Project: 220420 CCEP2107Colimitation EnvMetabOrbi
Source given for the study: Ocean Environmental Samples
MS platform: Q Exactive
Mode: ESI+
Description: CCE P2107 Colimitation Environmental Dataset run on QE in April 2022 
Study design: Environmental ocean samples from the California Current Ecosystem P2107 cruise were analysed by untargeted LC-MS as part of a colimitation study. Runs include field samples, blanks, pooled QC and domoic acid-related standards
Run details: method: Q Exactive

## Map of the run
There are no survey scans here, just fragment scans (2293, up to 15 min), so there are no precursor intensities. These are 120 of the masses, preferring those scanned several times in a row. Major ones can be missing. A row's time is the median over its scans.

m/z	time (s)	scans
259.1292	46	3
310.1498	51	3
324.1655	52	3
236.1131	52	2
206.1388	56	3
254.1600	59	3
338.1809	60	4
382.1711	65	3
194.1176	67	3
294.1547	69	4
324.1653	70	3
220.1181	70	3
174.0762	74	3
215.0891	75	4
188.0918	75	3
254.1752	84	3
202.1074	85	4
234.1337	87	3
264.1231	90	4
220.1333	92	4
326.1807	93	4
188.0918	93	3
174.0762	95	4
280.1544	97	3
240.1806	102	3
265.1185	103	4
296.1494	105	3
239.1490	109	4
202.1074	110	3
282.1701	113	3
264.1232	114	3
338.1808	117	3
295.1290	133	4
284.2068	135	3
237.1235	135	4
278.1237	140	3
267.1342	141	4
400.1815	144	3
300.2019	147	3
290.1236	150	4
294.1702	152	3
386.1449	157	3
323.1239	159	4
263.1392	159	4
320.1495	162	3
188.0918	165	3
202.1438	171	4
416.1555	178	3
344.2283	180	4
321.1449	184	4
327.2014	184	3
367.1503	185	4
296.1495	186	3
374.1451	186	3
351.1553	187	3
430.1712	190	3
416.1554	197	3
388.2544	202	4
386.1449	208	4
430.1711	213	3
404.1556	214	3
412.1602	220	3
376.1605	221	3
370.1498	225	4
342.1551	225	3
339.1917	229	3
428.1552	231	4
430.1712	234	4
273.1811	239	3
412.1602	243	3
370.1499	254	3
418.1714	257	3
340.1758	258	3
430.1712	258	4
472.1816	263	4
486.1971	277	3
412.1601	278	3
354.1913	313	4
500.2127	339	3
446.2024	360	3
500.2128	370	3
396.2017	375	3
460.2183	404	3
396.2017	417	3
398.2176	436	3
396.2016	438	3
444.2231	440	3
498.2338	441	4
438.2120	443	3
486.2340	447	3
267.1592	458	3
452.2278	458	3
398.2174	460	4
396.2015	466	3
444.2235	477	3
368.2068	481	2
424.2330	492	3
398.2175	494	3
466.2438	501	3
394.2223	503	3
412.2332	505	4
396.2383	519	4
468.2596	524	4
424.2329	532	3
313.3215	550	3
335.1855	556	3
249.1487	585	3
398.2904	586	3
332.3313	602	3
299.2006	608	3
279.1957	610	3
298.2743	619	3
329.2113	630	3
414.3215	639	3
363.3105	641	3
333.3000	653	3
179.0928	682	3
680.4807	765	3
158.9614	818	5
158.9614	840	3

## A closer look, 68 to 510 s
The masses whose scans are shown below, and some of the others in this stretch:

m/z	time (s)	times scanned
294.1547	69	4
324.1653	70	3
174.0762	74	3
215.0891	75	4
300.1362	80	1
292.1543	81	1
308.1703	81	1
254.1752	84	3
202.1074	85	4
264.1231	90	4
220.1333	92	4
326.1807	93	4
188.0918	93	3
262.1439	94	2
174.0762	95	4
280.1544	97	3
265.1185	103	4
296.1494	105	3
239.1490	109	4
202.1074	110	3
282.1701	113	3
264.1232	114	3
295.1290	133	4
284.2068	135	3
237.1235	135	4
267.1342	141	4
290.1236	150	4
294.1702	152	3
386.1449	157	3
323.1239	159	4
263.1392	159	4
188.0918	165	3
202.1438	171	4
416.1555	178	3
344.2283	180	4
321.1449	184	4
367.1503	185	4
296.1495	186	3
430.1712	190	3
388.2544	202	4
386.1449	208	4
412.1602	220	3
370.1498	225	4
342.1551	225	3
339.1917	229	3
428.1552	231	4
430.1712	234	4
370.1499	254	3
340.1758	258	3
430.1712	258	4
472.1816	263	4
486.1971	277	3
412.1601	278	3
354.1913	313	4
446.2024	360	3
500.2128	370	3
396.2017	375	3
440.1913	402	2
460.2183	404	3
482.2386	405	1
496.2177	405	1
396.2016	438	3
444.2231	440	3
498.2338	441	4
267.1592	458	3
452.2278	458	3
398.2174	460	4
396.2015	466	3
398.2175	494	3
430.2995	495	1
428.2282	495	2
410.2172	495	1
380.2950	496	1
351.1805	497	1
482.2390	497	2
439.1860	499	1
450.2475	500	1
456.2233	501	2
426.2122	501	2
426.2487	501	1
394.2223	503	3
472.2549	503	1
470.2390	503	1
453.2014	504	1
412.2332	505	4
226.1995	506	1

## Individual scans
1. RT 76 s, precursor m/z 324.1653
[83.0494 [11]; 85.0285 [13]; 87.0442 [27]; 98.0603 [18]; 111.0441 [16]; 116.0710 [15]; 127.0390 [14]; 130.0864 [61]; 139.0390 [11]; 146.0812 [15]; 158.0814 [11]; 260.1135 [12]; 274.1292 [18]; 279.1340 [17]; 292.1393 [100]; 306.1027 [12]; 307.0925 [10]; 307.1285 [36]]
Tentative composition C13H26NO8+.
Assigned peaks: m/z 292.1393 C12H22NO7+ (loss of CH4O); m/z 274.1292 C12H20NO6+; m/z 260.1135 C11H18NO6+; m/z 158.0814 C7H12NO3+; m/z 146.0812 C6H12NO3+; m/z 139.0390 C7H7O3+; m/z 130.0864 C6H12NO2+; m/z 127.0390 C6H7O3+; m/z 116.0710 C5H10NO2+; m/z 111.0441 C6H7O2+; m/z 98.0603 C5H8NO+; m/z 87.0442 C4H7O2+; m/z 85.0285 C4H5O2+; m/z 83.0494 C5H7O+

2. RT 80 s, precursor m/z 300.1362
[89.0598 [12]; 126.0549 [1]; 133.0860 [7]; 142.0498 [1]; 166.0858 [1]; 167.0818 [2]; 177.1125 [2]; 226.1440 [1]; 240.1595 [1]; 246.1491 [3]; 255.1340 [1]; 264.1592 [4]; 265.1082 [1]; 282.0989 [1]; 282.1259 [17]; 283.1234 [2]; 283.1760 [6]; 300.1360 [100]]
Neutral losses: H2O to 282.1259. Fragments with one fitting formula: 142.0498 C6H8NO3+, 133.0860 C6H13O3+, 126.0549 C6H8NO2+, 89.0598 C4H9O2+. Tentative formulas, best first: C14H23NO4P+, score 0.78; C15H23ClNO3+, score 0.19. The first would be C14H22NO4P as [M+H]+.

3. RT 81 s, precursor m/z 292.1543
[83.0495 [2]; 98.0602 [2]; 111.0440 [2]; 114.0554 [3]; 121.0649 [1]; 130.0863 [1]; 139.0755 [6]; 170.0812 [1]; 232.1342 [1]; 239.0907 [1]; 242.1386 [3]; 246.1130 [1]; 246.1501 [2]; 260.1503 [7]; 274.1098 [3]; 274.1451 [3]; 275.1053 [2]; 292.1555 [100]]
The ion is C16H22NO4+. A better scan would help confirm this.
Assigned peaks: m/z 292.1555 C16H22NO4+ (precursor); m/z 246.1501 C15H20NO2+ (loss of CH2O2); m/z 246.1130 C14H16NO3+ (loss of C2H6O); m/z 242.1386 C12H20NO4+ (loss of C4H2); m/z 232.1342 C14H18NO2+ (loss of C2H4O2); m/z 170.0812 C8H12NO3+; m/z 139.0755 C8H11O2+; m/z 130.0863 C6H12NO2+; m/z 121.0649 C8H9O+; m/z 114.0554 C5H8NO2+; m/z 111.0440 C6H7O2+; m/z 98.0602 C5H8NO+; m/z 83.0495 C5H7O+

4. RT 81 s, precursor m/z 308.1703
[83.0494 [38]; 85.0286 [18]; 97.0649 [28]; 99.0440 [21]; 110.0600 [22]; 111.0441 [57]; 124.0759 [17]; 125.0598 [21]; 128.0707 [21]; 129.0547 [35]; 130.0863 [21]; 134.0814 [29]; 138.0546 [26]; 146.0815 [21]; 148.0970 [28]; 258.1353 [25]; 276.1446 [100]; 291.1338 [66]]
Neutral losses: CH4O to 276.1446. Fragments with one fitting formula: 148.0970 C6H14NO3+, 146.0815 C6H12NO3+, 134.0814 C5H12NO3+, 130.0863 C6H12NO2+, 129.0547 C6H9O3+, 128.0707 C6H10NO2+, 99.0440 C5H7O2+, 97.0649 C6H9O+, 85.0286 C4H5O2+, 83.0494 C5H7O+.

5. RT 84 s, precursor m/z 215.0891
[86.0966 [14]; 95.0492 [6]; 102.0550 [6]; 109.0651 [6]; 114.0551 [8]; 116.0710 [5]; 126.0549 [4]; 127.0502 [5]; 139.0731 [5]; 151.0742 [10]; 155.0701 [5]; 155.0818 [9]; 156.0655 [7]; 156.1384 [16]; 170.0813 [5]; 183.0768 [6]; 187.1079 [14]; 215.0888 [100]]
Neutral losses: CH2O2 + H2O to 151.0742. Fragments with one fitting formula: 170.0813 C8H12NO3+, 156.0655 C7H10NO3+, 155.0818 C7H11N2O2+.

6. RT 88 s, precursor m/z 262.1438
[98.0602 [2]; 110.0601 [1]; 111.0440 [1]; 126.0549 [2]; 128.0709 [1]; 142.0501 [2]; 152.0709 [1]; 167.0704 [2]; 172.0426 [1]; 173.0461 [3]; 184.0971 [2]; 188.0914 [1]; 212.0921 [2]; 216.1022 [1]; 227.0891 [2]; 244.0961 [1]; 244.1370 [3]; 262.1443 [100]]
Tentative composition C15H20NO3+.
Assigned peaks: m/z 262.1443 C15H20NO3+ (precursor); m/z 216.1022 C13H14NO2+ (loss of C2H6O); m/z 184.0971 C9H14NO3+ (loss of C6H6); m/z 167.0704 C9H11O3+ (loss of C6H9N); m/z 152.0709 C8H10NO2+; m/z 142.0501 C6H8NO3+; m/z 128.0709 C6H10NO2+; m/z 126.0549 C6H8NO2+; m/z 111.0440 C6H7O2+; m/z 110.0601 C6H8NO+; m/z 98.0602 C5H8NO+

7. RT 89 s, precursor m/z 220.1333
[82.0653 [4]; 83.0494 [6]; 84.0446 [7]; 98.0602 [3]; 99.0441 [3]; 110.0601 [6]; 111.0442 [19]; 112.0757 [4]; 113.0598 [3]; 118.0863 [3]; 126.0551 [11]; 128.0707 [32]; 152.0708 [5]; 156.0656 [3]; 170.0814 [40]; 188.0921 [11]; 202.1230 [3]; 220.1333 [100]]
Likely formula C13H17NO2 ([M+H]+, ion C13H18NO2+).
Assigned peaks: m/z 220.1333 C13H18NO2+ (precursor); m/z 202.1230 C13H16NO+ (loss of H2O); m/z 152.0708 C8H10NO2+ (loss of C5H8); m/z 128.0707 C6H10NO2+ (loss of C7H8); m/z 126.0551 C6H8NO2+ (loss of C7H10); m/z 118.0863 C5H12NO2+; m/z 113.0598 C6H9O2+; m/z 112.0757 C6H10NO+; m/z 111.0442 C6H7O2+; m/z 110.0601 C6H8NO+; m/z 99.0441 C5H7O2+; m/z 98.0602 C5H8NO+; m/z 84.0446 C4H6NO+; m/z 83.0494 C5H7O+; m/z 82.0653 C5H8N+

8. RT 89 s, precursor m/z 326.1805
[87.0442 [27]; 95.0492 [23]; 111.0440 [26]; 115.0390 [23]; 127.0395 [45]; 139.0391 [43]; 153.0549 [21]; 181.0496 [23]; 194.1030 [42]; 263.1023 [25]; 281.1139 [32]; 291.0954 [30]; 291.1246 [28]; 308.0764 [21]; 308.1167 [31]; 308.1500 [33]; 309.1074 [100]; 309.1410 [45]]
Fragments with one fitting formula: 153.0549 C8H9O3+, 139.0391 C7H7O3+, 127.0395 C6H7O3+, 115.0390 C5H7O3+, 111.0440 C6H7O2+, 95.0492 C6H7O+, 87.0442 C4H7O2+.

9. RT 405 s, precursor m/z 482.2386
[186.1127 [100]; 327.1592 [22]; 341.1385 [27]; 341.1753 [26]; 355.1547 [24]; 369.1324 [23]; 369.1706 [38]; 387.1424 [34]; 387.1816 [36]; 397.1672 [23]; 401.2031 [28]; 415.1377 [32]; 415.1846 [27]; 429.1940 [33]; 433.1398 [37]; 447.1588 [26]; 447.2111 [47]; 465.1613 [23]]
The ion is C24H36NO9+.

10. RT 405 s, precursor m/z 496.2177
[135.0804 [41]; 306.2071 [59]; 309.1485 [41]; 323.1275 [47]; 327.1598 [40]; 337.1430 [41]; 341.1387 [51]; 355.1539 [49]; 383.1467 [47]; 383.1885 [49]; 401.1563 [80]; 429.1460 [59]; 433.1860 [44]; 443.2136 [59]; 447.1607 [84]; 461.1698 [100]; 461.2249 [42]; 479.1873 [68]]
The ion is C24H34NO10+.

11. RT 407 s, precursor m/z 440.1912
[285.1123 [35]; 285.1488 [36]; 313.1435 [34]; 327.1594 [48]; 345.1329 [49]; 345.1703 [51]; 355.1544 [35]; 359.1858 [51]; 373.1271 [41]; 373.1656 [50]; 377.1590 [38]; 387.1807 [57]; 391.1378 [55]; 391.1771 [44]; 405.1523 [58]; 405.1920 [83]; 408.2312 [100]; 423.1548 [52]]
Likely formula C21H26O9 ([M+NH4]+, ion C21H30NO9+).
Assigned peaks: m/z 377.1590 C20H25O7+ (loss of CH5NO2); m/z 345.1703 C20H25O5+ (loss of CH5NO4); m/z 345.1329 C19H21O6+; m/z 327.1594 C20H23O4+; m/z 313.1435 C19H21O4+; m/z 285.1488 C18H21O3+

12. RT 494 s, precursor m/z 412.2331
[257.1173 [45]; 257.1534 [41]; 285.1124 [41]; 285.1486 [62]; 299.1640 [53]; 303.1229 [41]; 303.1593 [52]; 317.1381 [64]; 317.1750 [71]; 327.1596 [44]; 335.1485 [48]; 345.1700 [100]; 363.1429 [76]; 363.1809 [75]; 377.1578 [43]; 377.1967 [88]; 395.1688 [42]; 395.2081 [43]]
Likely formula C21H30O7 ([M+NH4]+, ion C21H34NO7+).
Assigned peaks: m/z 395.2081 C21H31O7+ (loss of NH3); m/z 377.1967 C21H29O6+ (loss of H2O + NH3); m/z 363.1809 C20H27O6+; m/z 345.1700 C20H25O5+; m/z 335.1485 C18H23O6+; m/z 327.1596 C20H23O4+; m/z 317.1750 C19H25O4+; m/z 317.1381 C18H21O5+; m/z 303.1593 C18H23O4+; m/z 299.1640 C19H23O3+; m/z 285.1486 C18H21O3+

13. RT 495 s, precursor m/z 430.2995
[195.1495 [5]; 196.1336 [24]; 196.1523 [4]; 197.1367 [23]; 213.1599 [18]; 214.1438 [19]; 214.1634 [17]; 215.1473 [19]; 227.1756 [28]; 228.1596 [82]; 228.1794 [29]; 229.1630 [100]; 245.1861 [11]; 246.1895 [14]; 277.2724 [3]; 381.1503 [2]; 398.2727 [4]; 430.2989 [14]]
The ion is C22H41N2O6+. The selected precursor is its M+1 isotope peak.

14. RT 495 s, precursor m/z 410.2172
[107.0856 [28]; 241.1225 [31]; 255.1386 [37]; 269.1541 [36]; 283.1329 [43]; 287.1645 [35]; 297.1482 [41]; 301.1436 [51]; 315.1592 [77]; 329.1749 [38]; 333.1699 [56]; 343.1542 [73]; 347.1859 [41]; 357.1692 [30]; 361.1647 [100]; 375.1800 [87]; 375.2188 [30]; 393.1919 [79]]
Likely formula C21H28O7 ([M+NH4]+, ion C21H32NO7+).
Assigned peaks: m/z 393.1919 C21H29O7+ (loss of NH3); m/z 375.1800 C21H27O6+ (loss of H2O + NH3); m/z 361.1647 C20H25O6+; m/z 357.1692 C21H25O5+ (loss of 2 H2O + NH3); m/z 347.1859 C20H27O5+ (loss of CH5NO2); m/z 343.1542 C20H23O5+; m/z 333.1699 C19H25O5+ (loss of C2H7NO2); m/z 329.1749 C20H25O4+; m/z 315.1592 C19H23O4+; m/z 301.1436 C18H21O4+; m/z 297.1482 C19H21O3+; m/z 287.1645 C18H23O3+; m/z 283.1329 C18H19O3+; m/z 269.1541 C18H21O2+; m/z 107.0856 C8H11+

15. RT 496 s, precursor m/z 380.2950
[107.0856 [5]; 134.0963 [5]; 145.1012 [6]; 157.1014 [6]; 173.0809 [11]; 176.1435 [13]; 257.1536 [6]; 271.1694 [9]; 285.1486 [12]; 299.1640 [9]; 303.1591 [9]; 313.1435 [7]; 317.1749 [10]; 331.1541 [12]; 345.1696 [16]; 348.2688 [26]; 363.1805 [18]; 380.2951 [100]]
Tentative composition C26H38NO+.

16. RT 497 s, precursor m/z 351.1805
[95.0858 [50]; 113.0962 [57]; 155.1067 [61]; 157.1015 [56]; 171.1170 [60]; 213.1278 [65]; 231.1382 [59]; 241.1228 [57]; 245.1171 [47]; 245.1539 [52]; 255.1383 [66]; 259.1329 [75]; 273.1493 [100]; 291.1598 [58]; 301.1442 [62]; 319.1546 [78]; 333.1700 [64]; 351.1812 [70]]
Likely formula C19H26O6 ([M+H]+, ion C19H27O6+).
Assigned peaks: m/z 351.1812 C19H27O6+ (precursor); m/z 333.1700 C19H25O5+ (loss of H2O); m/z 319.1546 C18H23O5+ (loss of CH4O); m/z 301.1442 C18H21O4+; m/z 291.1598 C17H23O4+ (loss of C2H4O2); m/z 273.1493 C17H21O3+ (loss of C2H6O3); m/z 259.1329 C16H19O3+ (loss of C3H8O3); m/z 255.1383 C17H19O2+; m/z 245.1539 C16H21O2+; m/z 245.1171 C15H17O3+; m/z 241.1228 C16H17O2+; m/z 231.1382 C15H19O2+; m/z 213.1278 C15H17O+; m/z 171.1170 C13H15+; m/z 157.1015 C12H13+; m/z 155.1067 C9H15O2+; m/z 113.0962 C7H13O+; m/z 95.0858 C7H11+

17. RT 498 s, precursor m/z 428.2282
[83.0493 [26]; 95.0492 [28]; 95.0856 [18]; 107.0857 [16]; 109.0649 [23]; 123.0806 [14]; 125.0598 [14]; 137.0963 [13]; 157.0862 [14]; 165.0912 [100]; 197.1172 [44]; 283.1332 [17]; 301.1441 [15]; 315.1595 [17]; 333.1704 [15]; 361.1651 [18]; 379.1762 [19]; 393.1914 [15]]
Likely formula C21H30O8 ([M+NH4]+, ion C21H34NO8+).
Assigned peaks: m/z 393.1914 C21H29O7+ (loss of H2O + NH3); m/z 379.1762 C20H27O7+; m/z 361.1651 C20H25O6+; m/z 333.1704 C19H25O5+; m/z 315.1595 C19H23O4+; m/z 301.1441 C18H21O4+; m/z 283.1332 C18H19O3+; m/z 197.1172 C11H17O3+; m/z 165.0912 C10H13O2+; m/z 157.0862 C8H13O3+; m/z 137.0963 C9H13O+; m/z 125.0598 C7H9O2+; m/z 123.0806 C8H11O+; m/z 109.0649 C7H9O+; m/z 107.0857 C8H11+; m/z 95.0856 C7H11+; m/z 95.0492 C6H7O+; m/z 83.0493 C5H7O+

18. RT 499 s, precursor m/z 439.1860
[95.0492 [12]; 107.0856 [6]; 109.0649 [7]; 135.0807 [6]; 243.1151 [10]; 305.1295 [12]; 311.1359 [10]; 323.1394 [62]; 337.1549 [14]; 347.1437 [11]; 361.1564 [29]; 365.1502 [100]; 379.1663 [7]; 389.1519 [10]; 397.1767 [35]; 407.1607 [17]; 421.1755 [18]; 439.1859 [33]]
Likely formula C24H26N2O6 ([M+H]+, ion C24H27N2O6+).
Assigned peaks: m/z 439.1859 C24H27N2O6+ (precursor); m/z 421.1755 C24H25N2O5+ (loss of H2O); m/z 407.1607 C23H23N2O5+ (loss of CH4O); m/z 397.1767 C22H25N2O5+ (loss of C2H2O); m/z 379.1663 C22H23N2O4+ (loss of C2H4O2); m/z 365.1502 C21H21N2O4+ (loss of C3H6O2); m/z 337.1549 C20H21N2O3+; m/z 323.1394 C19H19N2O3+; m/z 311.1359 C15H21NO6+•; m/z 305.1295 C19H17N2O2+; m/z 135.0807 C9H11O+; m/z 109.0649 C7H9O+; m/z 107.0856 C8H11+; m/z 95.0492 C6H7O+

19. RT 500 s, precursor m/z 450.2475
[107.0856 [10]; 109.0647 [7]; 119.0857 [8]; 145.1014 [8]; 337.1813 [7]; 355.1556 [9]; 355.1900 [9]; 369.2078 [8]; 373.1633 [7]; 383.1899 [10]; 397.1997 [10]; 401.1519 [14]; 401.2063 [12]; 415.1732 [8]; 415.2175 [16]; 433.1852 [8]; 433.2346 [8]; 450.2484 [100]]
Tentative composition C24H36NO7+. A better scan would help confirm this.

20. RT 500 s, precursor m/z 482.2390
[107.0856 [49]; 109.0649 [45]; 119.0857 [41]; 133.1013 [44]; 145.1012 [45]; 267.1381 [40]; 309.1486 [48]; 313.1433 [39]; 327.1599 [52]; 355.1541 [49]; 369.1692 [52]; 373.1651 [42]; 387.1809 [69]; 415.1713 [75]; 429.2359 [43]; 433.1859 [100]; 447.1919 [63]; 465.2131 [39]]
The ion is C24H36NO9+.
Assigned peaks: m/z 465.2131 C24H33O9+ (loss of NH3); m/z 433.1859 C23H29O8+; m/z 429.2359 C21H35NO8+•; m/z 387.1809 C22H27O6+; m/z 373.1651 C21H25O6+; m/z 369.1692 C22H25O5+; m/z 355.1541 C21H23O5+; m/z 145.1012 C11H13+; m/z 133.1013 C10H13+; m/z 119.0857 C9H11+; m/z 109.0649 C7H9O+; m/z 107.0856 C8H11+

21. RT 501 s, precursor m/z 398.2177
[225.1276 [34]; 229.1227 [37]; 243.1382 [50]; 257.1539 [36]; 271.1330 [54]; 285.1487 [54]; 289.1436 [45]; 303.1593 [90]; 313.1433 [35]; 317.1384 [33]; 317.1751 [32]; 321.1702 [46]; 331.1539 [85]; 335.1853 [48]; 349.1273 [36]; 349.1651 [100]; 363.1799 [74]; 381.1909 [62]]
Likely formula C20H28O7 ([M+NH4]+, ion C20H32NO7+).
Assigned peaks: m/z 381.1909 C20H29O7+ (loss of NH3); m/z 363.1799 C20H27O6+ (loss of H2O + NH3); m/z 349.1651 C19H25O6+; m/z 335.1853 C19H27O5+ (loss of CH5NO2); m/z 331.1539 C19H23O5+; m/z 321.1702 C18H25O5+ (loss of C2H7NO2); m/z 317.1751 C19H25O4+; m/z 317.1384 C18H21O5+; m/z 313.1433 C19H21O4+; m/z 303.1593 C18H23O4+; m/z 289.1436 C17H21O4+; m/z 285.1487 C18H21O3+; m/z 271.1330 C17H19O3+; m/z 257.1539 C17H21O2+

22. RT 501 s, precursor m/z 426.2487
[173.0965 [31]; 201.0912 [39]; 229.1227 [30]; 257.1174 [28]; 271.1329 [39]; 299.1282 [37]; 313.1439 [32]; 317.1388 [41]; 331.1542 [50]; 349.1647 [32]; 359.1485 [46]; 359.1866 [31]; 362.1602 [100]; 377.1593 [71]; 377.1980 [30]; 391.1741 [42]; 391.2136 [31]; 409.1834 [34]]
Likely formula C22H32O7 ([M+NH4]+, ion C22H36NO7+). Much of the strong signal is not assigned to this ion.

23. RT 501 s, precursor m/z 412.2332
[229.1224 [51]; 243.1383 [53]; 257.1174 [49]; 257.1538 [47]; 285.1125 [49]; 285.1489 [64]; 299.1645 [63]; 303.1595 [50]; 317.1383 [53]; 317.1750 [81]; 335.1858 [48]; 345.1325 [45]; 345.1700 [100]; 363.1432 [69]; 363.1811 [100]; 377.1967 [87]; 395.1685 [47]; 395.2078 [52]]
Likely formula C21H30O7 ([M+NH4]+, ion C21H34NO7+).
Assigned peaks: m/z 395.2078 C21H31O7+ (loss of NH3); m/z 377.1967 C21H29O6+ (loss of H2O + NH3); m/z 363.1811 C20H27O6+; m/z 345.1700 C20H25O5+; m/z 335.1858 C19H27O5+ (loss of C2H7NO2); m/z 317.1750 C19H25O4+; m/z 317.1383 C18H21O5+; m/z 303.1595 C18H23O4+; m/z 299.1645 C19H23O3+; m/z 285.1489 C18H21O3+

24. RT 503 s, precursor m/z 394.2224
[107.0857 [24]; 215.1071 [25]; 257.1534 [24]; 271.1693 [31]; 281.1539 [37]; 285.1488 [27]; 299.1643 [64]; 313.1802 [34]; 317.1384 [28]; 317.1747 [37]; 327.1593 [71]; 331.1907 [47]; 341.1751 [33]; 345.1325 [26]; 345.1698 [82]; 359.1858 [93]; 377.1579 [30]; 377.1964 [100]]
Likely formula C21H28O6 ([M+NH4]+, ion C21H32NO6+).
Assigned peaks: m/z 377.1964 C21H29O6+ (loss of NH3); m/z 359.1858 C21H27O5+ (loss of H2O + NH3); m/z 345.1698 C20H25O5+; m/z 341.1751 C21H25O4+ (loss of 2 H2O + NH3); m/z 331.1907 C20H27O4+ (loss of CH5NO2); m/z 327.1593 C20H23O4+; m/z 317.1747 C19H25O4+ (loss of C2H7NO2); m/z 317.1384 C18H21O5+; m/z 313.1802 C20H25O3+; m/z 299.1643 C19H23O3+; m/z 285.1488 C18H21O3+; m/z 281.1539 C19H21O2+; m/z 271.1693 C18H23O2+; m/z 257.1534 C17H21O2+; m/z 215.1071 C14H15O2+; m/z 107.0857 C8H11+

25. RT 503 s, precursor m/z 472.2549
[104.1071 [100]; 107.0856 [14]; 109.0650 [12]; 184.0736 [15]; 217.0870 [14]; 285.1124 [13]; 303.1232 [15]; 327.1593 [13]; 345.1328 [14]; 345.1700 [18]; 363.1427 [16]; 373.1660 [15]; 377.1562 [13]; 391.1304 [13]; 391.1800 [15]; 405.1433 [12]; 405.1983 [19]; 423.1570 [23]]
Tentative composition C23H38NO9+. This ion alone may not settle the call.
Assigned peaks: m/z 373.1660 C21H25O6+; m/z 345.1700 C20H25O5+; m/z 327.1593 C20H23O4+; m/z 217.0870 C13H13O3+; m/z 109.0650 C7H9O+; m/z 107.0856 C8H11+; m/z 104.1071 C5H14NO+

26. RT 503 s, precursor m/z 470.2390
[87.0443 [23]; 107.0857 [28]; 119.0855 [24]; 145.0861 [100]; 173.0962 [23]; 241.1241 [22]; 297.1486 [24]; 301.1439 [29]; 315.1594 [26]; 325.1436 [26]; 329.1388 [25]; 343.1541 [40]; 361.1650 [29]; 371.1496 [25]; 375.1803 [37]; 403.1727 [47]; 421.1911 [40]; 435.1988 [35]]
Likely formula C23H32O9 ([M+NH4]+, ion C23H36NO9+).
Assigned peaks: m/z 375.1803 C21H27O6+; m/z 371.1496 C21H23O6+; m/z 361.1650 C20H25O6+; m/z 343.1541 C20H23O5+; m/z 325.1436 C20H21O4+; m/z 173.0962 C12H13O+; m/z 145.0861 C7H13O3+; m/z 119.0855 C9H11+; m/z 107.0857 C8H11+; m/z 87.0443 C4H7O2+

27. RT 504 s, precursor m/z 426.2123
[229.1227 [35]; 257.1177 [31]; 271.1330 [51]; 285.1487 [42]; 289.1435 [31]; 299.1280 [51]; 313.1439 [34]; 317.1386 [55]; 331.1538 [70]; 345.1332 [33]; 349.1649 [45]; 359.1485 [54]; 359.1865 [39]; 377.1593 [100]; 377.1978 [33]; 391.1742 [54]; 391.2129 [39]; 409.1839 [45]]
The ion is C21H32NO8+.
Assigned peaks: m/z 377.1593 C20H25O7+; m/z 359.1485 C20H23O6+; m/z 349.1649 C19H25O6+ (loss of C2H7NO2); m/z 345.1332 C19H21O6+; m/z 331.1538 C19H23O5+; m/z 317.1386 C18H21O5+; m/z 313.1439 C19H21O4+; m/z 299.1280 C18H19O4+; m/z 289.1435 C17H21O4+; m/z 285.1487 C18H21O3+; m/z 229.1227 C15H17O2+

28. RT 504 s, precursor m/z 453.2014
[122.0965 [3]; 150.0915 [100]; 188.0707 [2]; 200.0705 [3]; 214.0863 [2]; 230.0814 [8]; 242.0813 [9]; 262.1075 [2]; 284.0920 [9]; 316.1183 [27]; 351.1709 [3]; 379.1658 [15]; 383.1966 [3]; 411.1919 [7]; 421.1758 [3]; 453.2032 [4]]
Tentative composition C25H29N2O6+.
Assigned peaks: m/z 453.2032 C25H29N2O6+ (precursor); m/z 411.1919 C23H27N2O5+ (loss of C2H2O); m/z 379.1658 C22H23N2O4+ (loss of C3H6O2); m/z 316.1183 C17H18NO5+; m/z 284.0920 C16H14NO4+; m/z 242.0813 C14H12NO3+; m/z 230.0814 C13H12NO3+; m/z 150.0915 C9H12NO+

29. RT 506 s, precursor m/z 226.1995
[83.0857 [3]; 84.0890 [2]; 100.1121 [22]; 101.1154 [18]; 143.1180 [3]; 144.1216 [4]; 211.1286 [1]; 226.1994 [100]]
Best structure, with high confidence: Dicyclohexylurea, O=C(NC1CCCCC1)NC1CCCCC1 (C13H24N2O, [M+H]+). The selected precursor is its M+1 isotope peak.

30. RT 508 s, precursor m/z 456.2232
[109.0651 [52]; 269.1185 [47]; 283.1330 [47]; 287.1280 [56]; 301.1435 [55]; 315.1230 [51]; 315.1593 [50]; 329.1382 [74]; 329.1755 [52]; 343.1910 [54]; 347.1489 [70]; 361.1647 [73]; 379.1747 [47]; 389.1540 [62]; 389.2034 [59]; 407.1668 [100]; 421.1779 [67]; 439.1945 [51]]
Likely formula C22H30O9 ([M+NH4]+, ion C22H34NO9+).
Assigned peaks: m/z 379.1747 C20H27O7+ (loss of C2H7NO2); m/z 361.1647 C20H25O6+; m/z 347.1489 C19H23O6+; m/z 343.1910 C21H27O4+; m/z 329.1755 C20H25O4+; m/z 329.1382 C19H21O5+; m/z 315.1593 C19H23O4+; m/z 109.0651 C7H9O+

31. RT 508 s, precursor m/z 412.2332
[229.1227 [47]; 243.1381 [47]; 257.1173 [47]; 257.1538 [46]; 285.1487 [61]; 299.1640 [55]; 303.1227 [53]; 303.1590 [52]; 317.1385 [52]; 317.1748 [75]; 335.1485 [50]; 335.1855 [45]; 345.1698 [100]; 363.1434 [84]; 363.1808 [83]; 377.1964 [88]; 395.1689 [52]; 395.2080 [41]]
Likely formula C21H30O7 ([M+NH4]+, ion C21H34NO7+).
Assigned peaks: m/z 395.2080 C21H31O7+ (loss of NH3); m/z 377.1964 C21H29O6+ (loss of H2O + NH3); m/z 363.1808 C20H27O6+; m/z 345.1698 C20H25O5+; m/z 335.1855 C19H27O5+ (loss of C2H7NO2); m/z 335.1485 C18H23O6+; m/z 317.1748 C19H25O4+; m/z 317.1385 C18H21O5+; m/z 303.1590 C18H23O4+; m/z 299.1640 C19H23O3+; m/z 285.1487 C18H21O3+

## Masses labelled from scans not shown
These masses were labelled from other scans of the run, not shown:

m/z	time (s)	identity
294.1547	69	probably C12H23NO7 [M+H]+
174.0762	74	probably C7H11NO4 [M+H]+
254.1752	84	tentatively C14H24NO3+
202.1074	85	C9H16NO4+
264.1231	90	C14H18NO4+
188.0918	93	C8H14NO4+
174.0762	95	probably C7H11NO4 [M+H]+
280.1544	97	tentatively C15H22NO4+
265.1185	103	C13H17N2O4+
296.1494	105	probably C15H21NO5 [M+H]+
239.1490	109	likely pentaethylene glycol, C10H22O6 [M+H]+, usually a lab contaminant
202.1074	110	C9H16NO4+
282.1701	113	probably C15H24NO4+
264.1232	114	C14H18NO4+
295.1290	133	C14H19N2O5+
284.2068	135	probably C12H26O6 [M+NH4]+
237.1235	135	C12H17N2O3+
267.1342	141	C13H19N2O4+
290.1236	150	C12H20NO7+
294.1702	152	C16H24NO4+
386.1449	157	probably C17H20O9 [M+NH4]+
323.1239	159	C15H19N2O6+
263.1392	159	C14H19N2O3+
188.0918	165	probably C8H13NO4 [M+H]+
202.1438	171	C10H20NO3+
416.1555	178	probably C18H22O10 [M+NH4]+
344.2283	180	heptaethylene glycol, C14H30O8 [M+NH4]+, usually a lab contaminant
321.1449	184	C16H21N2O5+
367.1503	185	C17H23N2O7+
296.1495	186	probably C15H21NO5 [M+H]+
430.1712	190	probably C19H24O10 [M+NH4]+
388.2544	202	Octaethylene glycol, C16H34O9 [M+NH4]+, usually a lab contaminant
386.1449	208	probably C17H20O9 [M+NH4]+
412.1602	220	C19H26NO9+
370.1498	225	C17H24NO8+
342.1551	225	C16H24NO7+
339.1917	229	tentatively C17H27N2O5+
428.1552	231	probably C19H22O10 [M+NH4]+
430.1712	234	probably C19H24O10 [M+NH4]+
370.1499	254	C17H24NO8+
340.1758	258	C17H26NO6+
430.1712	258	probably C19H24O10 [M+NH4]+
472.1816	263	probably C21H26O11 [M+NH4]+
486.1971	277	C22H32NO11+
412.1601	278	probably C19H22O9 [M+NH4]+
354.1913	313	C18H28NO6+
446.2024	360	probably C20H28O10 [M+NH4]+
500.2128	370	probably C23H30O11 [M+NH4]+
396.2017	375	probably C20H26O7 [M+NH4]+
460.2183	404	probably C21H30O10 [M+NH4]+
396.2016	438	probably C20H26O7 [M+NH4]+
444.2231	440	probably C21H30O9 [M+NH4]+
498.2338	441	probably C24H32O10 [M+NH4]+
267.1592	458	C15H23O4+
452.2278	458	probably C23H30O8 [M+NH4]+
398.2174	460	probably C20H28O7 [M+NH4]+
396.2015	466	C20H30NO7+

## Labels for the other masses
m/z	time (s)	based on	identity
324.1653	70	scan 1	tentatively C13H26NO8+
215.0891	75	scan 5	unlabelled
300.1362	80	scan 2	unlabelled
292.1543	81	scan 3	probably C16H22NO4+
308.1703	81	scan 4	unlabelled
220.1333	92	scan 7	probably C13H17NO2 [M+H]+
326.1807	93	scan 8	unlabelled
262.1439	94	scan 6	tentatively C15H20NO3+
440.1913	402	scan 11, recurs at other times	probably C21H26O9 [M+NH4]+ (perhaps background, or a peak's tail)
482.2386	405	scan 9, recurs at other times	probably C24H36NO9+ (perhaps background, or a peak's tail)
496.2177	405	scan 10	probably C24H34NO10+
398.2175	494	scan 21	probably C20H28O7 [M+NH4]+
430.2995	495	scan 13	perhaps an isotope peak of C22H41N2O6+
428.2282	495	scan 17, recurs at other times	probably C21H30O8 [M+NH4]+ (perhaps background, or a peak's tail)
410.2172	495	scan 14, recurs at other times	probably C21H28O7 [M+NH4]+ (perhaps background, or a peak's tail)
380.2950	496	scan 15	tentatively C26H38NO+
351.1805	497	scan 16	probably C19H26O6 [M+H]+
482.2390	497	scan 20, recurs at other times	C24H36NO9+ (perhaps background, or a peak's tail)
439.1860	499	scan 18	probably C24H26N2O6 [M+H]+
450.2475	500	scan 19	tentatively C24H36NO7+
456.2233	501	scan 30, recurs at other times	probably C22H30O9 [M+NH4]+ (perhaps background, or a peak's tail)
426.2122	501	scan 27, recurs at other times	C21H32NO8+ (perhaps background, or a peak's tail)
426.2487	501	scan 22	probably C22H32O7 [M+NH4]+ (the spectrum may be mixed)
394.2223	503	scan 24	probably C21H28O6 [M+NH4]+
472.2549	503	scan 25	tentatively C23H38NO9+
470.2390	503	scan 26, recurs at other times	probably C23H32O9 [M+NH4]+ (perhaps background, or a peak's tail)
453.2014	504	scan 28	tentatively C25H29N2O6+
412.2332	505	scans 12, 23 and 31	probably C21H30O7 [M+NH4]+
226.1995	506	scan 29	perhaps an isotope peak of C13H25N2O+